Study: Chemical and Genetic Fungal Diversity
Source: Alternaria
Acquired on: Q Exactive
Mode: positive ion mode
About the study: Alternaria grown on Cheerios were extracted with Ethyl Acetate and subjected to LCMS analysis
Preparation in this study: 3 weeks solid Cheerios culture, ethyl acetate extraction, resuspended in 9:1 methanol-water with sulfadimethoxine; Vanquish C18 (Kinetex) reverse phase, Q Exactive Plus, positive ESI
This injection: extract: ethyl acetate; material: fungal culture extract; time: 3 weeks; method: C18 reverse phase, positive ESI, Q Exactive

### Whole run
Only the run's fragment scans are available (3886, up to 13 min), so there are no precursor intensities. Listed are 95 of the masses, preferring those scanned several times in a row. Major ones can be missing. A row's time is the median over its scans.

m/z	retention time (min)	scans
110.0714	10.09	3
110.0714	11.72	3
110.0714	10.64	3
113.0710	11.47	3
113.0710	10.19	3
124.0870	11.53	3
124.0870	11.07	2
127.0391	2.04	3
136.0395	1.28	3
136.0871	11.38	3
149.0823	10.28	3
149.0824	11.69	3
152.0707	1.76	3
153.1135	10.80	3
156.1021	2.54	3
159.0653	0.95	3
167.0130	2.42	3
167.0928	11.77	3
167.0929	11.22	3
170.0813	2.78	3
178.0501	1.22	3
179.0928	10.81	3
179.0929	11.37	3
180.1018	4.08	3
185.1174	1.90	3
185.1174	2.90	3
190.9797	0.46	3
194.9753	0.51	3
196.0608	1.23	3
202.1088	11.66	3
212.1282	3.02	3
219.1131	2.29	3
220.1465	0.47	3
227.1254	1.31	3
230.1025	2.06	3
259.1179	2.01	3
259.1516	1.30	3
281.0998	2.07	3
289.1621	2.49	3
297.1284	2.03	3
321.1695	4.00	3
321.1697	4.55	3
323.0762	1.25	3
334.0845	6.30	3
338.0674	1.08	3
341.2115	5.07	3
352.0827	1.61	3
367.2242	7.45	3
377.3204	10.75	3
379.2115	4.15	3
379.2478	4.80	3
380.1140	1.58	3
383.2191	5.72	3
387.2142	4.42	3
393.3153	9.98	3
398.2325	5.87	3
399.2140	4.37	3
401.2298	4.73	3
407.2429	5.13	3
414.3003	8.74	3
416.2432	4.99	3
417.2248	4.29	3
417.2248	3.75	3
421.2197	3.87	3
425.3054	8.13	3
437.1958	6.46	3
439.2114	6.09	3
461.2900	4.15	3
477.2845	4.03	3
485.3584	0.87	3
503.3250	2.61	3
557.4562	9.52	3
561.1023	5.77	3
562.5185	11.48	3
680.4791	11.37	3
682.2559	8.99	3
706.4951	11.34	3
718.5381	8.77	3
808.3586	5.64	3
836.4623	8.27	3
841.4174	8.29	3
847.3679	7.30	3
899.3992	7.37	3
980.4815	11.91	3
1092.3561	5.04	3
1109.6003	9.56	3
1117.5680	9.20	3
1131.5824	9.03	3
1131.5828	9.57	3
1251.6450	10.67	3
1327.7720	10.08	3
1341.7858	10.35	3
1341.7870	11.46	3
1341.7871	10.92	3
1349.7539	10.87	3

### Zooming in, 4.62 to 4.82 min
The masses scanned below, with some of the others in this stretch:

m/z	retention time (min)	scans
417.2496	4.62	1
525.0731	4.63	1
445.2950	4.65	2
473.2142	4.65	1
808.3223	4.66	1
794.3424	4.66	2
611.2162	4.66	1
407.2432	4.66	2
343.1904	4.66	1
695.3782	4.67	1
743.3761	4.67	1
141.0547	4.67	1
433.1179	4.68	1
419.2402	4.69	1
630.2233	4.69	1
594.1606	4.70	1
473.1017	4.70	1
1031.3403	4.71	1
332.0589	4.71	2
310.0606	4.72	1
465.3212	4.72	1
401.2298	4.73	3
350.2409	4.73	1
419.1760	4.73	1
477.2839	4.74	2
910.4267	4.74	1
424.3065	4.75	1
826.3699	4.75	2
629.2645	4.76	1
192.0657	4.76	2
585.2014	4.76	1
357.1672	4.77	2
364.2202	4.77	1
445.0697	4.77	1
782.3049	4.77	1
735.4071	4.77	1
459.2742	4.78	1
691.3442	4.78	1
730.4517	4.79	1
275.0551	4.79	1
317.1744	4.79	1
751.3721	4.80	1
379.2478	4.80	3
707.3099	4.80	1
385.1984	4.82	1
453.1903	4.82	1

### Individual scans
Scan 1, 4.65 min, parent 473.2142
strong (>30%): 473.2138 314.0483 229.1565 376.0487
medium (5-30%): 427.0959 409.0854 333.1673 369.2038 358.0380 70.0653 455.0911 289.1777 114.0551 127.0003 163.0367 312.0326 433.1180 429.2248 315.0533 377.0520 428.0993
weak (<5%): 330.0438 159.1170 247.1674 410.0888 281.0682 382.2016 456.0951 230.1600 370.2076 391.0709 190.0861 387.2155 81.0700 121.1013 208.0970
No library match. No formula scored well. Mass differences fit CO2 to 429.2248. Fragments with one fitting formula: 159.1170 C12H15+, 121.1013 C9H13+, 114.0551 C5H8NO2+, 81.0700 C6H9+, 70.0653 C4H8N+.

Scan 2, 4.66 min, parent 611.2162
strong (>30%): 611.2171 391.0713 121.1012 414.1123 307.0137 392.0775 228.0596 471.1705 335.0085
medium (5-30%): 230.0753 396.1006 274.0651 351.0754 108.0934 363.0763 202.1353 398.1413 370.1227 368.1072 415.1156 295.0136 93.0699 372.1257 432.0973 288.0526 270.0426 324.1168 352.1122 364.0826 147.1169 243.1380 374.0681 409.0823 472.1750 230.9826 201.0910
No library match. No formula scored well. Fragments with one fitting formula: 147.1169 C11H15+, 121.1012 C9H13+, 93.0699 C7H9+.

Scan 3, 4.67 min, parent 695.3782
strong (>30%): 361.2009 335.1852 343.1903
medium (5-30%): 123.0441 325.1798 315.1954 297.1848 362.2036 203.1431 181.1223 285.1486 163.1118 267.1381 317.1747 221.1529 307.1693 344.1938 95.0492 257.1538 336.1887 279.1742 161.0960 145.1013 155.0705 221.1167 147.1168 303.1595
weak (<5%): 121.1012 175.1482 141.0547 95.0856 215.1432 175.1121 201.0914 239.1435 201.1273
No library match. No formula scored well. Fragments with one fitting formula: 163.1118 C11H15O+, 155.0705 C8H11O3+, 147.1168 C11H15+, 145.1013 C11H13+, 123.0441 C7H7O2+, 95.0492 C6H7O+.

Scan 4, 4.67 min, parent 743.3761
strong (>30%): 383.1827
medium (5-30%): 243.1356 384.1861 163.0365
Ion formula probably C42H56NaO10+. Confidence 0.87.
Peaks: 163.0365 C7H8NaO3+ | 243.1356 C14H20NaO2+ | 383.1827 C21H28NaO5+

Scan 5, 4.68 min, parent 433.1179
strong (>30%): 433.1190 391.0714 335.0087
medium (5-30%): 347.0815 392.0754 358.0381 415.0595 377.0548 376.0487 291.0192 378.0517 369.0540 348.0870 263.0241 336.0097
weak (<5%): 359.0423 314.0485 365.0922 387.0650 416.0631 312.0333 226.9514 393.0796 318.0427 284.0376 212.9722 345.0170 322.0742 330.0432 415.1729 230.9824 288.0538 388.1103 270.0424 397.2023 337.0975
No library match. Ranked ion formulas (unconfirmed): C27H17N2O4+ 0.35. Mass differences fit C3H6 to 391.0714, C4H8 to 377.0548.

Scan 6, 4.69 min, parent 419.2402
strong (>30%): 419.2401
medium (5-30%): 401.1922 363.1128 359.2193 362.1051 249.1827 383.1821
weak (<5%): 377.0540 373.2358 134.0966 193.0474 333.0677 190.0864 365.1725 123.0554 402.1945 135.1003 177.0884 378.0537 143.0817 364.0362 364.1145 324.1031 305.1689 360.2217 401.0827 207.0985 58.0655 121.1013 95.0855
Ion formula probably C22H36NaO6+.

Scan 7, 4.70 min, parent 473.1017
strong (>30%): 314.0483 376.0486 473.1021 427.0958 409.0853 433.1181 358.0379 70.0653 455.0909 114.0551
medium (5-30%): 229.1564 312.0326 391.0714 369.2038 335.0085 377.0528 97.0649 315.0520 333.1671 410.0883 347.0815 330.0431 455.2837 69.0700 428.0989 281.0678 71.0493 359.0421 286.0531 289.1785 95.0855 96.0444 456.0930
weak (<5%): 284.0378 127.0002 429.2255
Ion C22H21N2O8S+, likely [M+H]+ of C22H20N2O8S; structure open. Confidence 0.79.
Peaks: 69.0700 C5H9+ | 70.0653 C4H8N+ | 71.0493 C4H7O+ | 95.0855 C7H11+ | 96.0444 C5H6NO+ | 97.0649 C6H9O+ | 114.0551 C5H8NO2+ | 284.0378 C15H10NO3S+ loss of C7H11NO5 | 286.0531 C15H12NO3S+ loss of C7H9NO5 | 312.0326 C16H10NO4S+ loss of C6H11NO4 | 314.0483 C16H12NO4S+ loss of C6H9NO4 | 330.0431 C16H12NO5S+ loss of C6H9NO3 | 335.0085 C14H9NO7S+• | 358.0379 C17H12NO6S+ loss of C5H9NO2 | 376.0486 C17H14NO7S+ loss of C5H7NO | 391.0714 C18H17NO7S+• | 409.0853 C21H17N2O5S+ loss of CH2O2 + H2O | 427.0958 C21H19N2O6S+ loss of CH2O2 | 455.0909 C22H19N2O7S+ loss of H2O | 473.1021 C22H21N2O8S+ (precursor)

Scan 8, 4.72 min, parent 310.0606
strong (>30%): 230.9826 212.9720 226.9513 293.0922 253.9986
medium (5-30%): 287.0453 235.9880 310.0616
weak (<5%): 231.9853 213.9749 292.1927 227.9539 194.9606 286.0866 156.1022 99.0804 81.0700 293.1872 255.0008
Likely inorganic or metal-containing ion. Confidence 0.80.

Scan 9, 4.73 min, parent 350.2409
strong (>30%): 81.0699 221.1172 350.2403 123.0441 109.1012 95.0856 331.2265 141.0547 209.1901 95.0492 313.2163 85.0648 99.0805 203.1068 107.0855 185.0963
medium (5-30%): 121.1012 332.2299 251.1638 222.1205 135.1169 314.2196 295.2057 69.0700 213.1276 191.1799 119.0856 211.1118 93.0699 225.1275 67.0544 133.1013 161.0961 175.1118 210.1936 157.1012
Composition C21H33O4+; not identified further. The selected precursor is its M+1 isotope peak. Confidence 0.98.

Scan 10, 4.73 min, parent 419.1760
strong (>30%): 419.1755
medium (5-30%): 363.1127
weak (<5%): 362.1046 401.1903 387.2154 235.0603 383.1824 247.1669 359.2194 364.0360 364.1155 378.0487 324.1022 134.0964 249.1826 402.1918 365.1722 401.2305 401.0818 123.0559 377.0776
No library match. No formula scored well. Mass differences fit C4H8 to 363.1127. Fragments with one fitting formula: 134.0964 C9H12N+, 123.0559 C6H7N2O+.

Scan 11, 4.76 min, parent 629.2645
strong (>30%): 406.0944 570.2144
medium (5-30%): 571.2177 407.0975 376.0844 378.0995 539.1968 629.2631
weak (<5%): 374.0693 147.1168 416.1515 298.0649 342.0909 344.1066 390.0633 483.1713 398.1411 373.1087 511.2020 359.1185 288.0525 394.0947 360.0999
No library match. Ranked ion formulas (unconfirmed): C39H37N2O6+ 0.08.

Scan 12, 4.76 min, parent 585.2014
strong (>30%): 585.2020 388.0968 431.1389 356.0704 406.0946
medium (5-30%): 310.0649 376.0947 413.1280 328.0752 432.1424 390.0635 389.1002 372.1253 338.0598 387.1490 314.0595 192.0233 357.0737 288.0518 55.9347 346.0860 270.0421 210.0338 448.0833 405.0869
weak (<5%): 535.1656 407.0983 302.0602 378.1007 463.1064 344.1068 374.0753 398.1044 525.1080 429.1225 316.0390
Level 4: C26H27F2N8O6+.
Peaks: 338.0598 C15H6F2N7O+ | 398.1044 C21H17FNO6+ loss of C5H10FN7 | 429.1225 C18H15F2N8O3+ loss of C8H12O3 | 463.1064 C23H16FN4O6+ loss of C3H11FN4 | 535.1656 C25H21F2N8O4+ | 585.2020 C26H27F2N8O6+ (precursor)

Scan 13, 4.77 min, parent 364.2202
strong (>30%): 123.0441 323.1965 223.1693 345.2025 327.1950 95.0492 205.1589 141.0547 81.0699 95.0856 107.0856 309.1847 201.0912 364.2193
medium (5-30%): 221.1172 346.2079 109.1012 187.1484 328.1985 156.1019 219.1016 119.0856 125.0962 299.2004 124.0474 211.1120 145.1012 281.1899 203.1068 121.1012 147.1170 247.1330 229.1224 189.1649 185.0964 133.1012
Ion formula probably C21H31O5+. The selected precursor is its M+1 isotope peak. Confidence 0.90.

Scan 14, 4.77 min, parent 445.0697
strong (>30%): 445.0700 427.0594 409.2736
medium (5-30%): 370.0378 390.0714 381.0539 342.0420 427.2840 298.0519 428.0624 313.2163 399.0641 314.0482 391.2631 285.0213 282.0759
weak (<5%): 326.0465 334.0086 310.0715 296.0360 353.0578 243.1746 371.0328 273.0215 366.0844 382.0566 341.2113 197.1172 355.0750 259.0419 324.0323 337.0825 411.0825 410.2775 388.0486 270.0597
Ion formula probably C20H17N2O8S+.

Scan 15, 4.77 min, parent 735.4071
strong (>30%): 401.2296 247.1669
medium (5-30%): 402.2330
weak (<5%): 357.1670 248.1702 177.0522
Ion C41H60NaO10+, likely [M+Na]+ of C41H60O10; structure open. This ion alone may not settle the call. Confidence 0.72.
Peaks: 247.1669 C14H24NaO2+ | 401.2296 C22H34NaO5+

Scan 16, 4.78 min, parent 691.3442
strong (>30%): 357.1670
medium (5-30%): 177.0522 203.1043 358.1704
Ion C38H52NaO10+, likely [2M+Na]+ of C19H26O5; structure open. This ion alone may not settle the call. Confidence 0.87.
Peaks: 177.0522 C8H10NaO3+ | 203.1043 C11H16NaO2+ | 357.1670 C19H26NaO5+

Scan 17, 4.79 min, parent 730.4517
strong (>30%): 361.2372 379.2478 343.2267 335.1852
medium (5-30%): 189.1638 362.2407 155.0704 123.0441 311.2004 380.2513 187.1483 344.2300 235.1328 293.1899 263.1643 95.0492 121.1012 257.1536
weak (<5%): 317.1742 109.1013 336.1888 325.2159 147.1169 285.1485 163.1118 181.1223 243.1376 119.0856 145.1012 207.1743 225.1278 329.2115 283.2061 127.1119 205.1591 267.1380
Comes out with scan 15, and the two masses fit one molecule, C41H60O10, as [M+Na]+ there and [M+NH4]+ here. So this ion is probably C41H64NO10+.
Peaks: 95.0492 C6H7O+ | 109.1013 C8H13+ | 121.1012 C9H13+ | 123.0441 C7H7O2+ | 147.1169 C11H15+ | 155.0704 C8H11O3+ | 187.1483 C14H19+ | 189.1638 C14H21+ | 235.1328 C14H19O3+ | 257.1536 C17H21O2+ | 263.1643 C16H23O3+ | 285.1485 C18H21O3+ | 293.1899 C21H25O+ | 311.2004 C21H27O2+ | 317.1742 C19H25O4+ | 325.2159 C22H29O2+ | 335.1852 C19H27O5+ | 343.2267 C22H31O3+ | 361.2372 C22H33O4+ | 379.2478 C22H35O5+

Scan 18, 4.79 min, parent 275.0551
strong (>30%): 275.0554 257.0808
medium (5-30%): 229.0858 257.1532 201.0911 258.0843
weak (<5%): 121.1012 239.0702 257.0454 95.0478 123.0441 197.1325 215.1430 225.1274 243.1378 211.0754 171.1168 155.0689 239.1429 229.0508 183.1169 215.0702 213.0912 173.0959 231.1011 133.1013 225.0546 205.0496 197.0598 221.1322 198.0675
Ion formula probably C14H11O6+.

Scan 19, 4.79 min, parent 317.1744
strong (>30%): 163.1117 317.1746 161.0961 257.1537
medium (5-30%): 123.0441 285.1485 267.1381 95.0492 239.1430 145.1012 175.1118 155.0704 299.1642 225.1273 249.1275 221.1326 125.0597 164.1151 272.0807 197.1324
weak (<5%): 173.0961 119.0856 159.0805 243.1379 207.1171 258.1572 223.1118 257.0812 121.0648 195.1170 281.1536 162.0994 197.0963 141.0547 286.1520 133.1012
Appears at about the same time as scan 16, and together they fit one molecule, C19H26O5, as [2M+Na]+ there and [M+H-H2O]+ here. So this ion is probably C19H25O4+.
Peaks: 95.0492 C6H7O+ | 119.0856 C9H11+ loss of C10H14O4 | 123.0441 C7H7O2+ loss of C12H18O2 | 125.0597 C7H9O2+ loss of C12H16O2 | 145.1012 C11H13+ loss of C8H12O4 | 155.0704 C8H11O3+ loss of C11H14O | 159.0805 C11H11O+ loss of C8H14O3 | 161.0961 C11H13O+ loss of C8H12O3 | 163.1117 C11H15O+ loss of C8H10O3 | 173.0961 C12H13O+ loss of C7H12O3 | 175.1118 C12H15O+ loss of C7H10O3 | 197.1324 C15H17+ loss of C4H8O4 | 221.1326 C17H17+ | 225.1273 C16H17O+ loss of C3H8O3 | 239.1430 C17H19O+ loss of C2H6O3 | 249.1275 C18H17O+ | 257.1537 C17H21O2+ loss of C2H4O2 | 267.1381 C18H19O2+ | 285.1485 C18H21O3+ loss of CH4O | 299.1642 C19H23O3+ loss of H2O | 317.1746 C19H25O4+ (precursor)

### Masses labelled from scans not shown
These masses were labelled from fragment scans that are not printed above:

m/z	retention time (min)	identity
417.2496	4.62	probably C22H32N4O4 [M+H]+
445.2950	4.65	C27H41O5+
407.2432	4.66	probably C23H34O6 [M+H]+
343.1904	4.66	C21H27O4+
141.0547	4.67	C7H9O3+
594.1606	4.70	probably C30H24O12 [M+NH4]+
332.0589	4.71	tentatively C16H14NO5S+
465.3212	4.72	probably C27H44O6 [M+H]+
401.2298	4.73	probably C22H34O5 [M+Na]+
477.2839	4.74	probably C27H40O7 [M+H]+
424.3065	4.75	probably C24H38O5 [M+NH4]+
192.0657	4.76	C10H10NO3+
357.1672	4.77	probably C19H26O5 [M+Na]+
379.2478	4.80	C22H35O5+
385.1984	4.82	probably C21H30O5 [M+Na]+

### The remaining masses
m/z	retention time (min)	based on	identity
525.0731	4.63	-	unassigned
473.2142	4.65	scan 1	unassigned
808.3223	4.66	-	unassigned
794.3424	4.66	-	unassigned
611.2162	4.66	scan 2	unassigned
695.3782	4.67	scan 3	unassigned
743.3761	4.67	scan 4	tentatively C42H56NaO10+
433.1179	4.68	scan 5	unassigned
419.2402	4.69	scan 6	tentatively C22H36NaO6+
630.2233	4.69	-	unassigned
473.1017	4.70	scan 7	probably C22H20N2O8S [M+H]+
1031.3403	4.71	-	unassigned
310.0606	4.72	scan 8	probably an inorganic or metal-containing ion
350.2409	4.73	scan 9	perhaps an isotope peak of C21H33O4+
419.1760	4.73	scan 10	unassigned
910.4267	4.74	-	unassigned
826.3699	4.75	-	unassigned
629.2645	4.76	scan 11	unassigned
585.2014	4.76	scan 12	C26H27F2N8O6+
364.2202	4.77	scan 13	perhaps an isotope peak of C21H31O5+
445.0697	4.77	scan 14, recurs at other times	tentatively C20H17N2O8S+ (perhaps background, or a peak's tail)
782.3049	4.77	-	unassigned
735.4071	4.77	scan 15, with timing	probably [M+Na]+ of the molecule that gives 730.4517 (C41H60O10)
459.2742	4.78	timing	probably [M+H-H2O]+ of the molecule that gives 477.2839 (C27H40O7)
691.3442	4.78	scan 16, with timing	probably [2M+Na]+ of the molecule that gives 357.1672 (C19H26O5)
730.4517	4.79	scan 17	probably C41H60O10 [M+NH4]+
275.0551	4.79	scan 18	tentatively C14H11O6+
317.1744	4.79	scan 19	C19H25O4+
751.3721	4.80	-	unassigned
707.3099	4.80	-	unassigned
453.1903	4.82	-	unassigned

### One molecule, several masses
- At 4.74 min, 2 masses probably come from one molecule, C27H40O7: 477.2839 [M+H]+ and 459.2742 [M+H-H2O]+.
- At 4.77 min, 2 masses probably come from one molecule, C19H26O5: 357.1672 [M+Na]+ and 691.3442 [2M+Na]+.
- At 4.79 min, 2 masses probably come from one molecule, C41H60O10: 730.4517 [M+NH4]+ and 735.4071 [M+Na]+.